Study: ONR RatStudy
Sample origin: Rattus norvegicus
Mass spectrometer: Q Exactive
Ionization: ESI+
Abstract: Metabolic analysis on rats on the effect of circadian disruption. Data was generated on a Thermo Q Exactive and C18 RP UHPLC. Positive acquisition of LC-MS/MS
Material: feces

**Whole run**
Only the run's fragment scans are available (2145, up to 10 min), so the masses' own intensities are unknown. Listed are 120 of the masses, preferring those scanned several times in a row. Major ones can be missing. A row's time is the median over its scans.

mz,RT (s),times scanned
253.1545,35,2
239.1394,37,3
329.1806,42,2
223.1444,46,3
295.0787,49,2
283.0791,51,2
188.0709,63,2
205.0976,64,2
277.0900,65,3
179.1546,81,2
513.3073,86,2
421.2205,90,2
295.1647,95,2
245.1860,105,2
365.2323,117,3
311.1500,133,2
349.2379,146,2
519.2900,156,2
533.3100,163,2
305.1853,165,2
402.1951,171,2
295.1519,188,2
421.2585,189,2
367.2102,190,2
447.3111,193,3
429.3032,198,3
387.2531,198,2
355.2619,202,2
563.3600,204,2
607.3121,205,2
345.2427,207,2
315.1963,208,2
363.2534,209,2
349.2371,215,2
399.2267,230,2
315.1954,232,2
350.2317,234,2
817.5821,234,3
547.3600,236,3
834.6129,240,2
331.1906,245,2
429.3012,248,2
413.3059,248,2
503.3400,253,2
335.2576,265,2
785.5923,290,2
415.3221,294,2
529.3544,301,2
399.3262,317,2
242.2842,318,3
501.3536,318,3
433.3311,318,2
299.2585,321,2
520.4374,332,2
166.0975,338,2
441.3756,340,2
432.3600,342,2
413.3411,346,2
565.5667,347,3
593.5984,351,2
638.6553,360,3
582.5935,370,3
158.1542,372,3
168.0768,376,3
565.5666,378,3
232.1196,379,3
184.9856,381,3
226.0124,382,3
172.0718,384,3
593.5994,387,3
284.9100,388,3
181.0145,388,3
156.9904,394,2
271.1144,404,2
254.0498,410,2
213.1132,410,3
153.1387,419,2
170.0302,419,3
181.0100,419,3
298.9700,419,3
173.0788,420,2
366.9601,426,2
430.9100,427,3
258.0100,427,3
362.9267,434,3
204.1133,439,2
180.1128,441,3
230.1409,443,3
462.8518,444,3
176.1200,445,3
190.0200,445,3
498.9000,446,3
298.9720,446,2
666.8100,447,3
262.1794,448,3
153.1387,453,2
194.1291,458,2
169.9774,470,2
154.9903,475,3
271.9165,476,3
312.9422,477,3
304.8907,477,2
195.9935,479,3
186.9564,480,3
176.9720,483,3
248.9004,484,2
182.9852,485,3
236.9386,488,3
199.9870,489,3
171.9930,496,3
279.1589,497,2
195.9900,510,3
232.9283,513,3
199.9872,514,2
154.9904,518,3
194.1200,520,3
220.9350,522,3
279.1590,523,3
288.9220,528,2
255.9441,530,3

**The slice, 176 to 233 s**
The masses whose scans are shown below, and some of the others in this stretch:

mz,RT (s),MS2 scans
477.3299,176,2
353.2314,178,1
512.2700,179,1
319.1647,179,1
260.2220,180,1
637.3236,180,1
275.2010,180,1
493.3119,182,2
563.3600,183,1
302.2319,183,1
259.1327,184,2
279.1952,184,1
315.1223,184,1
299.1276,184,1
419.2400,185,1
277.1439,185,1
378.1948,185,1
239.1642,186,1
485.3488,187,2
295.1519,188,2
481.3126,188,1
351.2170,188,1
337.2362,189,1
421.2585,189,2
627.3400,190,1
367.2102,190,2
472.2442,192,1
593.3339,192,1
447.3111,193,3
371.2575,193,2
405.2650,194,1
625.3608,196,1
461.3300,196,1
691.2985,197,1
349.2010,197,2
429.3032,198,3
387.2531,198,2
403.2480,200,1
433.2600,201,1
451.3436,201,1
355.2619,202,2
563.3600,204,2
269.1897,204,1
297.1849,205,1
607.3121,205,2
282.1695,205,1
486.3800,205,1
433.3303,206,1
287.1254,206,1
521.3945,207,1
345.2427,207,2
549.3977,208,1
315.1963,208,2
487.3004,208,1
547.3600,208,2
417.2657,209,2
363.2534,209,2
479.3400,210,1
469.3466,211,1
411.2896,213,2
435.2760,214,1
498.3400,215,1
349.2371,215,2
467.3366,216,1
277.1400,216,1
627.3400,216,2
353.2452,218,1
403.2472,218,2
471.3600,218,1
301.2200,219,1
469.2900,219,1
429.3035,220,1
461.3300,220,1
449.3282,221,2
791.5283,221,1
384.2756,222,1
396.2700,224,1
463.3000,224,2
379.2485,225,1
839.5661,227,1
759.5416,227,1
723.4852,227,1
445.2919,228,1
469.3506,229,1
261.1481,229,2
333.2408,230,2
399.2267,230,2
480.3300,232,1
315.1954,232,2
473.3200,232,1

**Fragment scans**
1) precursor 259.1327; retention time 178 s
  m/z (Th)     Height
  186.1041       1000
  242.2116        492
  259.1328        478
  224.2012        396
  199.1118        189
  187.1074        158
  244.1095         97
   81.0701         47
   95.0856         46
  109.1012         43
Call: C16H19O3+; most likely C16H18O3 as [M+H]+. No structure assigned. Confidence 0.76.
Peaks: 259.1328 = precursor; 199.1118 = C14H15O+ (C2H4O2 lost); 186.1041 = C13H14O+•; 109.1012 = C8H13+ (C8H6O3 lost); 95.0856 = C7H11+ (C9H8O3 lost); 81.0701 = C6H9+ (C10H10O3 lost)

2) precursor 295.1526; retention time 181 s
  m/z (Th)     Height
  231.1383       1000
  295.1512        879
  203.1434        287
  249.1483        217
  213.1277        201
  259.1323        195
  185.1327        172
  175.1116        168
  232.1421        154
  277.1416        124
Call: Ranked ion formulas (unconfirmed): C16H23O5+, score 0.83. Top candidate: [M+H]+ of C16H22O5. If C16H23O5+: fragment formulas: 259.1323 C16H19O3+, 249.1483 C15H21O3+, 231.1383 C15H19O2+, 213.1277 C15H17O+, 203.1434 C14H19O+, 185.1327 C14H17+, 175.1116 C12H15O+. Neutral losses: H2O to 277.1416, 2 H2O to 259.1323, CH2O2 to 249.1483.

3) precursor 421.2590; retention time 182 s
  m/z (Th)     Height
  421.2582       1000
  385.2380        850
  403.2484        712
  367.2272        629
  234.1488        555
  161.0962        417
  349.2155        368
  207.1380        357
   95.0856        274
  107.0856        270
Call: Tentative composition C24H37O6+. Confidence 0.50.
Peaks: 421.2582 = precursor; 403.2484 = C24H35O5+ (H2O lost); 385.2380 = C24H33O4+ (2 H2O lost); 367.2272 = C24H31O3+ (3 H2O lost); 349.2155 = C24H29O2+; 207.1380 = C13H19O2+; 161.0962 = C11H13O+; 107.0856 = C8H11+; 95.0856 = C7H11+

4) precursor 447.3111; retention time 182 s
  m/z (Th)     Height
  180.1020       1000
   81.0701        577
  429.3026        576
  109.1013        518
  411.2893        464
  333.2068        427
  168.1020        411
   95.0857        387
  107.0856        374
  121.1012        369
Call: Composition C27H43O5+; not identified further. Confidence 1.00. Likely class: Steroids and steroid derivatives.
Peaks: 429.3026 = C27H41O4+ (H2O lost); 411.2893 = C27H39O3+ (2 H2O lost); 333.2068 = C20H29O4+ (C7H14O lost); 109.1013 = C8H13+; 107.0856 = C8H11+; 95.0857 = C7H11+; 81.0701 = C6H9+

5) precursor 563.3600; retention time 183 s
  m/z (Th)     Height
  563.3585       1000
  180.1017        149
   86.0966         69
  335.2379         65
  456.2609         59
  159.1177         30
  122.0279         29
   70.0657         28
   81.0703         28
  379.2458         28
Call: Fragments with one fitting formula: 159.1177 C12H15+, 86.0966 C5H12N+, 81.0703 C6H9+, 70.0657 C4H8N+. Often a marker: 86.0966 (leucine or isoleucine immonium), 70.0657 (proline immonium); isomers are possible.

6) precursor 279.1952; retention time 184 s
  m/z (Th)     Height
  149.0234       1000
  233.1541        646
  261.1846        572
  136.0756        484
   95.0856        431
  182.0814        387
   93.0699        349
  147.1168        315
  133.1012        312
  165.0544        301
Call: Composition C17H27O3+; not identified further. Confidence 0.98.
Peaks: 261.1846 = C17H25O2+ (H2O lost); 233.1541 = C15H21O2+ (C2H6O lost); 165.0544 = C9H9O3+ (C8H18 lost); 147.1168 = C11H15+ (C6H12O3 lost); 133.1012 = C10H13+ (C7H14O3 lost); 95.0856 = C7H11+ (C10H16O3 lost); 93.0699 = C7H9+ (C10H18O3 lost)

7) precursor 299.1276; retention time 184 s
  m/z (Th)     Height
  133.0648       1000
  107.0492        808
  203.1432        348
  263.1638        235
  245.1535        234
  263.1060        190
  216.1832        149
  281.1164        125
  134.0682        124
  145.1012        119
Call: [M+H]+ of C18H18O4, probably Enterolactone, O=C1OCC(Cc2cccc(O)c2)C1Cc1cccc(O)c1. This scan alone may not settle the call. Confidence 0.70.
Structure candidates for C18H18O4 [M+H]+, most likely first: Enterolactone, O=C1OCC(Cc2cccc(O)c2)C1Cc1cccc(O)c1: 0.70; 4,5-bis[(3-hydroxyphenyl)methyl]oxolan-3-one, O=C1COC(Cc2cccc(O)c2)C1Cc1cccc(O)c1: 0.03; something else: 0.27
Peaks: 281.1164 = C18H17O3+ (H2O lost); 263.1060 = C18H15O2+ (2 H2O lost); 145.1012 = C11H13+ (C7H6O4 lost); 133.0648 = C9H9O+ (C9H10O3 lost); 107.0492 = C7H7O+ (*Cc1cccc(O)c1)

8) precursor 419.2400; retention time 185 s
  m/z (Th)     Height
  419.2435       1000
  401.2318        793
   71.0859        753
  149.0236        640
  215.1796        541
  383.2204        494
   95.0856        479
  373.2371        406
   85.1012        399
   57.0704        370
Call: Composition C24H35O6+; not identified further. Confidence 0.99.
Peaks: 419.2435 = precursor; 401.2318 = C24H33O5+ (H2O lost); 383.2204 = C24H31O4+ (2 H2O lost); 373.2371 = C23H33O4+ (CH2O2 lost); 215.1796 = C16H23+; 149.0236 = C8H5O3+; 95.0856 = C7H11+; 85.1012 = C6H13+; 71.0859 = C5H11+; 57.0704 = C4H9+

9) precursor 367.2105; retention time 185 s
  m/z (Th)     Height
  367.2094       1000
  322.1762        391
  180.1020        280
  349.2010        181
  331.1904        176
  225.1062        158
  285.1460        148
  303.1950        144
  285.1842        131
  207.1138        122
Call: Tentative composition C20H31O6+. This scan alone may not settle the call. Confidence 0.78.
Peaks: 367.2094 = precursor; 349.2010 = C20H29O5+ (H2O lost); 331.1904 = C20H27O4+ (2 H2O lost); 322.1762 = C18H26O5+•; 303.1950 = C19H27O3+ (CH2O2 + H2O lost); 285.1842 = C19H25O2+

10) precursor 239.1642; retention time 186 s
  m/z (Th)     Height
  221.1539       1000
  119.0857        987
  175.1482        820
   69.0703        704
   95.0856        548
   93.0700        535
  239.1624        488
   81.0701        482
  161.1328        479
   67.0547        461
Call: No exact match. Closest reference: 1-methyl-4-(6-methylhept-5-en-2-yl)-2,3-dioxabicyclo[2.2.2]oct-5-ene, CC(C)=CCCC(C)C12C=CC(C)(CC1)OO2 ([M+H]+ 237.1849), shifted by +1.9793 (+O -CH2). Likely C14H22O3, observed as [M+H]+. Treat the relationship as a lead only.
Peaks: 239.1624 = precursor; 221.1539 = C14H21O2+ (H2O lost); 175.1482 = C13H19+ (CH2O2 + H2O lost); 161.1328 = C12H17+ (C2H6O3 lost); 119.0857 = C9H11+ (C5H12O3 lost); 95.0856 = C7H11+ (C7H12O3 lost); 93.0700 = C7H9+ (C7H14O3 lost); 81.0701 = C6H9+ (C8H14O3 lost); 69.0703 = C5H9+ (C9H14O3 lost); 67.0547 = C5H7+ (C9H16O3 lost)

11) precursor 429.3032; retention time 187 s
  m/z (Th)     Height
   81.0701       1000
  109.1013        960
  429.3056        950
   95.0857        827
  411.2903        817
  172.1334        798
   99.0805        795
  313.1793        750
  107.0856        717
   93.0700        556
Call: Fragments with one fitting formula: 109.1013 C8H13+, 107.0856 C8H11+, 95.0857 C7H11+, 93.0700 C7H9+, 81.0701 C6H9+.

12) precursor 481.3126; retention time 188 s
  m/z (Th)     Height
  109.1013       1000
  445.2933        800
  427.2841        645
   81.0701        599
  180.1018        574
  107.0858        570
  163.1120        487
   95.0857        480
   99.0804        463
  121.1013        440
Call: Tentative composition C27H45O7+. This ion alone may not settle the call. Confidence 0.79.
Peaks: 445.2933 = C27H41O5+ (2 H2O lost); 427.2841 = C27H39O4+ (3 H2O lost); 163.1120 = C11H15O+; 109.1013 = C8H13+; 107.0858 = C8H11+; 99.0804 = C6H11O+; 95.0857 = C7H11+; 81.0701 = C6H9+

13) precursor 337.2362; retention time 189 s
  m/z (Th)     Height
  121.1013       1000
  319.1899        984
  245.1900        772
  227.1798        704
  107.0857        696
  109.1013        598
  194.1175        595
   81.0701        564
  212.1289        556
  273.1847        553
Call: C20H33O4+; most likely C20H32O4 as [M+H]+. No structure assigned. Confidence 0.77.
Peaks: 273.1847 = C18H25O2+; 245.1900 = C17H25O+ (C3H8O3 lost); 227.1798 = C17H23+; 109.1013 = C8H13+; 107.0857 = C8H11+; 81.0701 = C6H9+

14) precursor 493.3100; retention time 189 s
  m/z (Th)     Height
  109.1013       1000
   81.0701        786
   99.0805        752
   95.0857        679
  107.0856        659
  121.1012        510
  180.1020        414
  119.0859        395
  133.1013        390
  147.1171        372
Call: Ranked ion formulas (unconfirmed): C27H45N2O4S+, score 0.31; C35H41O2+, score 0.14. Fragments with one fitting formula: 147.1171 C11H15+, 133.1013 C10H13+, 119.0859 C9H11+, 109.1013 C8H13+, 107.0856 C8H11+, 95.0857 C7H11+, 81.0701 C6H9+.

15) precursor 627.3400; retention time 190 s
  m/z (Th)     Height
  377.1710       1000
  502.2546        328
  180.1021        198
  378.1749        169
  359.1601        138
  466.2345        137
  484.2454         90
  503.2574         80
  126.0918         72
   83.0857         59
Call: Tentative composition C33H47N4O8+. Confidence 0.63.
Peaks: 502.2546 = C26H36N3O7+ (C7H11NO lost); 466.2345 = C26H32N3O5+ (C7H15NO3 lost); 377.1710 = C19H25N2O6+; 359.1601 = C19H23N2O5+; 180.1021 = C10H14NO2+; 126.0918 = C7H12NO+; 83.0857 = C6H11+

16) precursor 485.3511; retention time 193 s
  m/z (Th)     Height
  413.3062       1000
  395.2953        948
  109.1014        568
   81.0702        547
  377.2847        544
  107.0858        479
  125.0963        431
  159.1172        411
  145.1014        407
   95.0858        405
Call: Tentative composition C27H49O7+. Confidence 0.59.
Peaks: 413.3062 = C27H41O3+; 395.2953 = C27H39O2+; 159.1172 = C12H15+; 145.1014 = C11H13+; 125.0963 = C8H13O+; 109.1014 = C8H13+; 107.0858 = C8H11+; 95.0858 = C7H11+; 81.0702 = C6H9+

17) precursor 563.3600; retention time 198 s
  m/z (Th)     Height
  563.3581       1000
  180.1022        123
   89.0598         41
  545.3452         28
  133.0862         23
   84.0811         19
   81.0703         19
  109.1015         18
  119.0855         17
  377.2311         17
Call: Fragments with one fitting formula: 119.0855 C9H11+, 109.1015 C8H13+, 89.0598 C4H9O2+, 84.0811 C5H10N+, 81.0703 C6H9+. Often a marker: 89.0598 (polyethylene glycol unit), 84.0811 (lysine or pipecolate immonium); isomers are possible.

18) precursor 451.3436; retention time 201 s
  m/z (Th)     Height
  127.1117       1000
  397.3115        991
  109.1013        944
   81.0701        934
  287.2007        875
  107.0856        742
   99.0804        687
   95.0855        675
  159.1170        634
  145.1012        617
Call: Composition C27H47O5+; not identified further. Confidence 1.00. Likely class: Steroids and steroid derivatives.
Peaks: 397.3115 = C27H41O2+ (3 H2O lost); 159.1170 = C12H15+; 145.1012 = C11H13+; 127.1117 = C8H15O+; 109.1013 = C8H13+; 107.0856 = C8H11+; 99.0804 = C6H11O+; 95.0855 = C7H11+; 81.0701 = C6H9+

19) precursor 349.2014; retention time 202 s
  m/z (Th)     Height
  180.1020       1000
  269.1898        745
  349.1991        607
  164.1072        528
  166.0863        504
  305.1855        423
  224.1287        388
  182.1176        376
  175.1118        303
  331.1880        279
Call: Tentative composition C20H29O5+. Confidence 0.79.
Peaks: 349.1991 = precursor; 269.1898 = C19H25O+ (CH4O4 lost); 175.1118 = C12H15O+ (C8H14O4 lost)

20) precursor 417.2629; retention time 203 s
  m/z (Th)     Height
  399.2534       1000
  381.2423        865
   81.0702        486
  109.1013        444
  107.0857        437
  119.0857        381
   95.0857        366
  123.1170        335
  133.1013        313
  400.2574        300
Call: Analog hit: Gitoxigenin | CC12CCC(O)CC1CCC1C2CCC2(C)C(C3=CC(=O)OC3)C(O)CC12O | [M+H-H2O]+ | delta +44.0262 | +C2H4O. Ion formula C25H37O5+. Treat the relationship as a lead only.
Peaks: 399.2534 = C25H35O4+ (H2O lost); 381.2423 = C25H33O3+ (2 H2O lost); 133.1013 = C10H13+; 119.0857 = C9H11+; 109.1013 = C8H13+; 107.0857 = C8H11+; 95.0857 = C7H11+; 81.0702 = C6H9+

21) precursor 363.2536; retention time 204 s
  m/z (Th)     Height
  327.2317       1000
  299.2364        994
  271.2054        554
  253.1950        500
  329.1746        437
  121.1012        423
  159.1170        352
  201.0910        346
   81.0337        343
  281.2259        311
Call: C22H35O4+; most likely C22H34O4 as [M+H]+. No structure assigned. Confidence 0.81. Likely class: Steroids and steroid derivatives.
Structure candidates, most likely first: Dinorhyocholic acid, CC(C(=O)O)C1CCC2C3C(O)C(O)C4CC(O)CCC4(C)C3CCC12C as [M+H-H2O]+: 0.12; CC1C(=O)OC2CC3C4CCC5CC(O)C(O)CC5(C)C4CCC3(C)C21 as [M+H]+: 0.09; CC(C(=O)O)C1CCC2C3CCC4CC(O)CCC4(C)C3C(=O)CC12C as [M+H]+: 0.08; Dinoravicholic acid, CC(C(=O)O)C1C(O)CC2C3C(O)CC4CC(O)CCC4(C)C3CCC21C as [M+H-H2O]+: 0.07; something else: 0.64
Peaks: 327.2317 = C22H31O2+ (2 H2O lost); 299.2364 = C21H31O+ (CH2O2 + H2O lost); 281.2259 = C21H29+; 271.2054 = C19H27O+ (C3H8O3 lost); 253.1950 = C19H25+; 159.1170 = C12H15+; 81.0337 = C5H5O+

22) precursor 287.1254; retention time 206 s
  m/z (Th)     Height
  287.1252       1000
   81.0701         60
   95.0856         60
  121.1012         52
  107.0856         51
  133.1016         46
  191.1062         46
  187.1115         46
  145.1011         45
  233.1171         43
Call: C15H20NaO4+; most likely C15H20O4 as [M+Na]+. No structure assigned. Confidence 0.97.
Peaks: 287.1252 = precursor; 233.1171 = C14H17O3+ (CH3NaO lost); 191.1062 = C12H15O2+ (C3H5NaO2 lost); 187.1115 = C13H15O+ (C2H5NaO3 lost); 145.1011 = C11H13+ (C4H7NaO4 lost); 133.1016 = C10H13+ (C5H7NaO4 lost); 107.0856 = C8H11+ (C7H9NaO4 lost); 95.0856 = C7H11+ (C8H9NaO4 lost); 81.0701 = C6H9+

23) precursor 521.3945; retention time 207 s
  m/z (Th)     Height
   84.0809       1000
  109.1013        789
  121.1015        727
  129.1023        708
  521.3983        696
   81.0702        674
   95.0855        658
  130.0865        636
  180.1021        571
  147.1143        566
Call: Tentative composition C30H53N2O5+. Confidence 0.80.
Peaks: 521.3983 = precursor; 180.1021 = C10H14NO2+; 130.0865 = C6H12NO2+; 129.1023 = C6H13N2O+; 109.1013 = C8H13+; 95.0855 = C7H11+; 84.0809 = C5H10N+; 81.0702 = C6H9+

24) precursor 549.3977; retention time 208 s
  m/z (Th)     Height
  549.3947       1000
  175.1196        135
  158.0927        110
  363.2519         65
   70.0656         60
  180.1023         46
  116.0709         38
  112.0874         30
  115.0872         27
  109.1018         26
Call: [M+H]+ of C30H52N4O5. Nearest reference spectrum Arg-DCA, CC(CCC(=O)NC(CCCN=C(N)N)C(=O)O)C1CCC2C3CCC4CC(O)CCC4(C)C3CC(O)C12C; the fit is partial, so an isomer is as likely. Ambiguous: Arg-UDCA (CC(CCC(=O)NC(CCCN=C(N)N)C(=O)O)C1CCC2C3C(O)CC4CC(O)CCC4(C)C3CCC12C) fits too.
Peaks: 175.1196 = C6H15N4O2+; 158.0927 = C6H12N3O2+; 116.0709 = C5H10NO2+; 115.0872 = C5H11N2O+; 112.0874 = C5H10N3+; 109.1018 = C8H13+; 70.0656 = C4H8N+

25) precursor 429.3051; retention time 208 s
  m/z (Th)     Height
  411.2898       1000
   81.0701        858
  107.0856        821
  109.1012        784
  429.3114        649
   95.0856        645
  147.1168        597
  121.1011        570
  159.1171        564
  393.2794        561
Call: Fragments with one fitting formula: 159.1171 C12H15+, 147.1168 C11H15+, 109.1012 C8H13+, 107.0856 C8H11+, 95.0856 C7H11+, 81.0701 C6H9+.

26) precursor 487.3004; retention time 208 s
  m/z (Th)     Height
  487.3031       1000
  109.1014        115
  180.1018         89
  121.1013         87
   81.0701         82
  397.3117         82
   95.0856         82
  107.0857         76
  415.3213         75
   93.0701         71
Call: C27H44NaO6+; most likely C27H44O6 as [M+Na]+. No structure assigned. Confidence 0.93. Likely class: Steroids and steroid derivatives.
Structure candidates for C27H44O6 [M+Na]+, most likely first: CC(C)(O)CCC(O)C(C)(O)C1CCC2C3=CC(=O)C4CC(O)C(O)CC4(C)C3CCC21C: 0.05; Ecdysone, CC(C(O)CCC(C)(C)O)C1CCC2(O)C3=CC(=O)C4CC(O)C(O)CC4(C)C3CCC12C: 0.04; Ponasterone A, CC(C)CCC(O)C(C)(O)C1CCC2(O)C3=CC(=O)C4CC(O)C(O)CC4(C)C3CCC12C: 0.03; 2-Deoxy-20-hydroxyecdysone, CC(C)(O)CCC(O)C(C)(O)C1CCC2(O)C3=CC(=O)C4CC(O)CCC4(C)C3CCC12C: 0.03; something else: 0.85
Peaks: 487.3031 = precursor; 109.1014 = C8H13+; 107.0857 = C8H11+; 95.0856 = C7H11+; 93.0701 = C7H9+; 81.0701 = C6H9+

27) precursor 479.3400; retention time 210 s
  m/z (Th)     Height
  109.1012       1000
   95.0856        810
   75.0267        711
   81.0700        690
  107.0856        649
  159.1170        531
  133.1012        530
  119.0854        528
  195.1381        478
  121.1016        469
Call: Tentative composition C28H47O6+. This ion alone may not settle the call. Confidence 0.74.
Peaks: 195.1381 = C12H19O2+; 159.1170 = C12H15+; 133.1012 = C10H13+; 119.0854 = C9H11+; 109.1012 = C8H13+; 107.0856 = C8H11+; 95.0856 = C7H11+; 81.0700 = C6H9+

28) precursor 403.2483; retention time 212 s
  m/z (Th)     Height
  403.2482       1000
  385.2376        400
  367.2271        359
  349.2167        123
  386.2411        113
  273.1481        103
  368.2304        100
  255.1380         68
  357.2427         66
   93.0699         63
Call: Composition C24H35O5+; not identified further. This scan alone may not settle the call. Confidence 0.96.
Peaks: 403.2482 = precursor; 385.2376 = C24H33O4+ (H2O lost); 367.2271 = C24H31O3+ (2 H2O lost); 357.2427 = C23H33O3+ (CH2O2 lost); 349.2167 = C24H29O2+ (3 H2O lost); 273.1481 = C17H21O3+ (C7H14O2 lost); 255.1380 = C17H19O2+ (C7H16O3 lost); 93.0699 = C7H9+

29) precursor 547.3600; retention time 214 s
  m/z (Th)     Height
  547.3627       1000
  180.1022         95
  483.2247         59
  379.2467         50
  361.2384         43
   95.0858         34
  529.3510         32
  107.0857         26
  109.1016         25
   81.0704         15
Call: C30H52NaO7+; most likely C30H52O7 as [M+Na]+. No structure assigned. This scan alone may not settle the call. Confidence 0.75.
Peaks: 547.3627 = precursor; 529.3510 = C30H50NaO6+ (H2O lost); 361.2384 = C22H33O4+; 109.1016 = C8H13+; 107.0857 = C8H11+; 95.0858 = C7H11+; 81.0704 = C6H9+

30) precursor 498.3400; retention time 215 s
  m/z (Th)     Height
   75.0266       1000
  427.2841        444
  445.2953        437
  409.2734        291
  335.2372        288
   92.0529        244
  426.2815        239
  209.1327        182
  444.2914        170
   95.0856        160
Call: Fragments with one fitting formula: 95.0856 C7H11+.

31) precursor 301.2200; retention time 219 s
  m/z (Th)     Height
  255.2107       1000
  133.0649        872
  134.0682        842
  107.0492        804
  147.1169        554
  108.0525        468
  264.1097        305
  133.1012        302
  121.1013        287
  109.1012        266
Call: Fragments with one fitting formula: 109.1012 C8H13+.

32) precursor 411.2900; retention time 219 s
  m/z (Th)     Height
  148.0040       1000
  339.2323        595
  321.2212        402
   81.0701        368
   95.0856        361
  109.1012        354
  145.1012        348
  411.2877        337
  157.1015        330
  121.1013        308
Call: Tentative composition C27H39O3+. Confidence 0.84.
Peaks: 411.2877 = precursor; 339.2323 = C23H31O2+ (C4H8O lost); 321.2212 = C23H29O+ (C4H10O2 lost); 157.1015 = C12H13+; 145.1012 = C11H13+; 109.1012 = C8H13+; 95.0856 = C7H11+; 81.0701 = C6H9+

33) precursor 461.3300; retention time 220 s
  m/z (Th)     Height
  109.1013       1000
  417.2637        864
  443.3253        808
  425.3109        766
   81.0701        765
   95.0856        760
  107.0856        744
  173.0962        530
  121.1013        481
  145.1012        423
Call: Tentative composition C28H45O5+. Confidence 0.54.
Peaks: 417.2637 = C25H37O5+ (C3H8 lost); 173.0962 = C12H13O+; 145.1012 = C11H13+; 109.1013 = C8H13+; 107.0856 = C8H11+; 95.0856 = C7H11+; 81.0701 = C6H9+

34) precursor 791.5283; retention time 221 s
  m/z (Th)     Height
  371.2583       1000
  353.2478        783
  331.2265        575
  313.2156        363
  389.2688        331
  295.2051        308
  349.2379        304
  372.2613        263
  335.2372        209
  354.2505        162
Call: Unassigned.

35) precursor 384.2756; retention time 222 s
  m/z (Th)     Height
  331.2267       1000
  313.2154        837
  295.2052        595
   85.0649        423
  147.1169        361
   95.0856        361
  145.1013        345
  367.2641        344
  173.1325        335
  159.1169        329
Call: C21H38NO5+; most likely C21H34O5 as [M+NH4]+. No structure assigned. Confidence 0.98. Likely class: Steroids and steroid derivatives.
Peaks: 331.2267 = C21H31O3+ (2 H2O + NH3 lost); 313.2154 = C21H29O2+; 295.2052 = C21H27O+; 173.1325 = C13H17+; 159.1169 = C12H15+; 147.1169 = C11H15+; 145.1013 = C11H13+; 95.0856 = C7H11+; 85.0649 = C5H9O+

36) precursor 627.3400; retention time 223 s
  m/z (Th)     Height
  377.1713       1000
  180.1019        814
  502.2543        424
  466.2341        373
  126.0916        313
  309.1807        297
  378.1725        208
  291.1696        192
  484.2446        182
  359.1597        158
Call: C33H47N4O8+; most likely C33H46N4O8 as [M+H]+. No structure assigned. Confidence 0.89. Likely class: Tetrapyrroles and derivatives.
Peaks: 502.2543 = C26H36N3O7+ (C7H11NO lost); 484.2446 = C26H34N3O6+ (C7H13NO2 lost); 466.2341 = C26H32N3O5+ (C7H15NO3 lost); 377.1713 = C19H25N2O6+; 359.1597 = C19H23N2O5+; 309.1807 = C16H25N2O4+; 291.1696 = C16H23N2O3+; 180.1019 = C10H14NO2+; 126.0916 = C7H12NO+

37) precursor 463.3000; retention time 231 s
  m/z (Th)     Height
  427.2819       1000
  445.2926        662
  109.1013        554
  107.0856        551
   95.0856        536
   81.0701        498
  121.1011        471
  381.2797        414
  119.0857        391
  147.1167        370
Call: Ranked ion formulas (unconfirmed): C22H43N2O8+, score 0.33. Fragments with one fitting formula: 147.1167 C11H15+, 119.0857 C9H11+, 109.1013 C8H13+, 107.0856 C8H11+, 95.0856 C7H11+, 81.0701 C6H9+.

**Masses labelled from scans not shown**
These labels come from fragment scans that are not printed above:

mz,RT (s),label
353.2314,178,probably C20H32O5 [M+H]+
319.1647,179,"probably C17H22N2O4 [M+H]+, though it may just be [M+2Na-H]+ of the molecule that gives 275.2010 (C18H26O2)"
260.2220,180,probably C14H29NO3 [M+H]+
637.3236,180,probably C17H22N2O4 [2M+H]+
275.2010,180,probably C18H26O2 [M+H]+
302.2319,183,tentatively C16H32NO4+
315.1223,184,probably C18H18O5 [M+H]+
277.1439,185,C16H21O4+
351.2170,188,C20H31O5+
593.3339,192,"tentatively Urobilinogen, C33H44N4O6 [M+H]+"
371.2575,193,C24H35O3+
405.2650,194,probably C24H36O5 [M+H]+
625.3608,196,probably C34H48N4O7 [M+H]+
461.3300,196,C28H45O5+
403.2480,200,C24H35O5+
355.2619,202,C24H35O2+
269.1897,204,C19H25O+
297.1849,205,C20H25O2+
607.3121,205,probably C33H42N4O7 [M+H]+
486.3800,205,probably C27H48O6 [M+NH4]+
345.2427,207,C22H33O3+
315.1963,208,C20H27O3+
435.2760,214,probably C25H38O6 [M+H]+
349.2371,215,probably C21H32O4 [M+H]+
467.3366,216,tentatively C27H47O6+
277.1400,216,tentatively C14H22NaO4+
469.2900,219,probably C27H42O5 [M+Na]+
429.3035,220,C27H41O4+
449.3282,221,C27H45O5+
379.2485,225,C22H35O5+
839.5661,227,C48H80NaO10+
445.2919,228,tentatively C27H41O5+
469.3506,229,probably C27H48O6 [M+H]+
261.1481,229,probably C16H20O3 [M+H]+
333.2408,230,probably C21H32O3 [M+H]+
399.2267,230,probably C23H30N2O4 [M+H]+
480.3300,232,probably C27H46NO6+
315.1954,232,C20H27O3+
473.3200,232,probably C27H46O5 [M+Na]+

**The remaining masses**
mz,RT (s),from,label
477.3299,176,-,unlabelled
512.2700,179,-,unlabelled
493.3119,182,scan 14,unlabelled
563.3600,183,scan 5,unlabelled
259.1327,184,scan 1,probably C16H18O3 [M+H]+
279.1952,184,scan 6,C17H27O3+
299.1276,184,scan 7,"likely Enterolactone, C18H18O4 [M+H]+"
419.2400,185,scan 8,C24H35O6+
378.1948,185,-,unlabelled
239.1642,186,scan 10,probably C14H22O3 [M+H]+
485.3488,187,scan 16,tentatively C27H49O7+
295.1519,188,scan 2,unlabelled
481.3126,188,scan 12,tentatively C27H45O7+
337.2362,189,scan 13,probably C20H32O4 [M+H]+
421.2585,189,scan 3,tentatively C24H37O6+
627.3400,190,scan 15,tentatively C33H47N4O8+
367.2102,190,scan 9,tentatively C20H31O6+
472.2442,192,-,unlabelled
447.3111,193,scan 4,C27H43O5+
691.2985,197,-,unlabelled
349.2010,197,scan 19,tentatively C20H29O5+
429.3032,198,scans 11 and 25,unlabelled
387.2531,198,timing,probably [M+H-H2O]+ of the molecule that gives 405.2650 (C24H36O5)
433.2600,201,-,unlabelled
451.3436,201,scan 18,C27H47O5+
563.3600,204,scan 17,unlabelled
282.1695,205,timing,probably [M+NH4]+ of the molecule that gives 287.1254 (C15H20O4)
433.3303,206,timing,probably [M+H-2H2O]+ of the molecule that gives 486.3800 (C27H48O6)
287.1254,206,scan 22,probably C15H20O4 [M+Na]+
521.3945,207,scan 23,tentatively C30H53N2O5+
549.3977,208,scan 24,"tentatively Arg-DCA or an isomer, C30H52N4O5 [M+H]+"
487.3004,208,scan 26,probably C27H44O6 [M+Na]+
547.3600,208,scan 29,probably C30H52O7 [M+Na]+
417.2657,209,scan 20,C25H37O5+
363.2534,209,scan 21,probably C22H34O4 [M+H]+
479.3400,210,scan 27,tentatively C28H47O6+
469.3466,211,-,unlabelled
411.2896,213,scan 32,tentatively C27H39O3+
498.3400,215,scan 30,unlabelled
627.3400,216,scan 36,probably C33H46N4O8 [M+H]+
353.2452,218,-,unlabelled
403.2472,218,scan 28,probably C24H35O5+
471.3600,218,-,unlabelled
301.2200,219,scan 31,unlabelled
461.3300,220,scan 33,tentatively C28H45O5+
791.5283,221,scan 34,unlabelled
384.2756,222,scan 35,probably C21H34O5 [M+NH4]+
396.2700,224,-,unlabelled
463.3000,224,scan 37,unlabelled
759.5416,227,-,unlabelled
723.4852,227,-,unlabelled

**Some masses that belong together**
- At 194 s, 2 masses probably come from one molecule, C24H36O5: 405.2650 [M+H]+ and 387.2531 [M+H-H2O]+.
- At 205 s, 2 masses probably come from one molecule, C27H48O6: 486.3800 [M+NH4]+ and 433.3303 [M+H-2H2O]+.
- At 206 s, 2 masses probably come from one molecule, C15H20O4: 287.1254 [M+Na]+ and 282.1695 [M+NH4]+.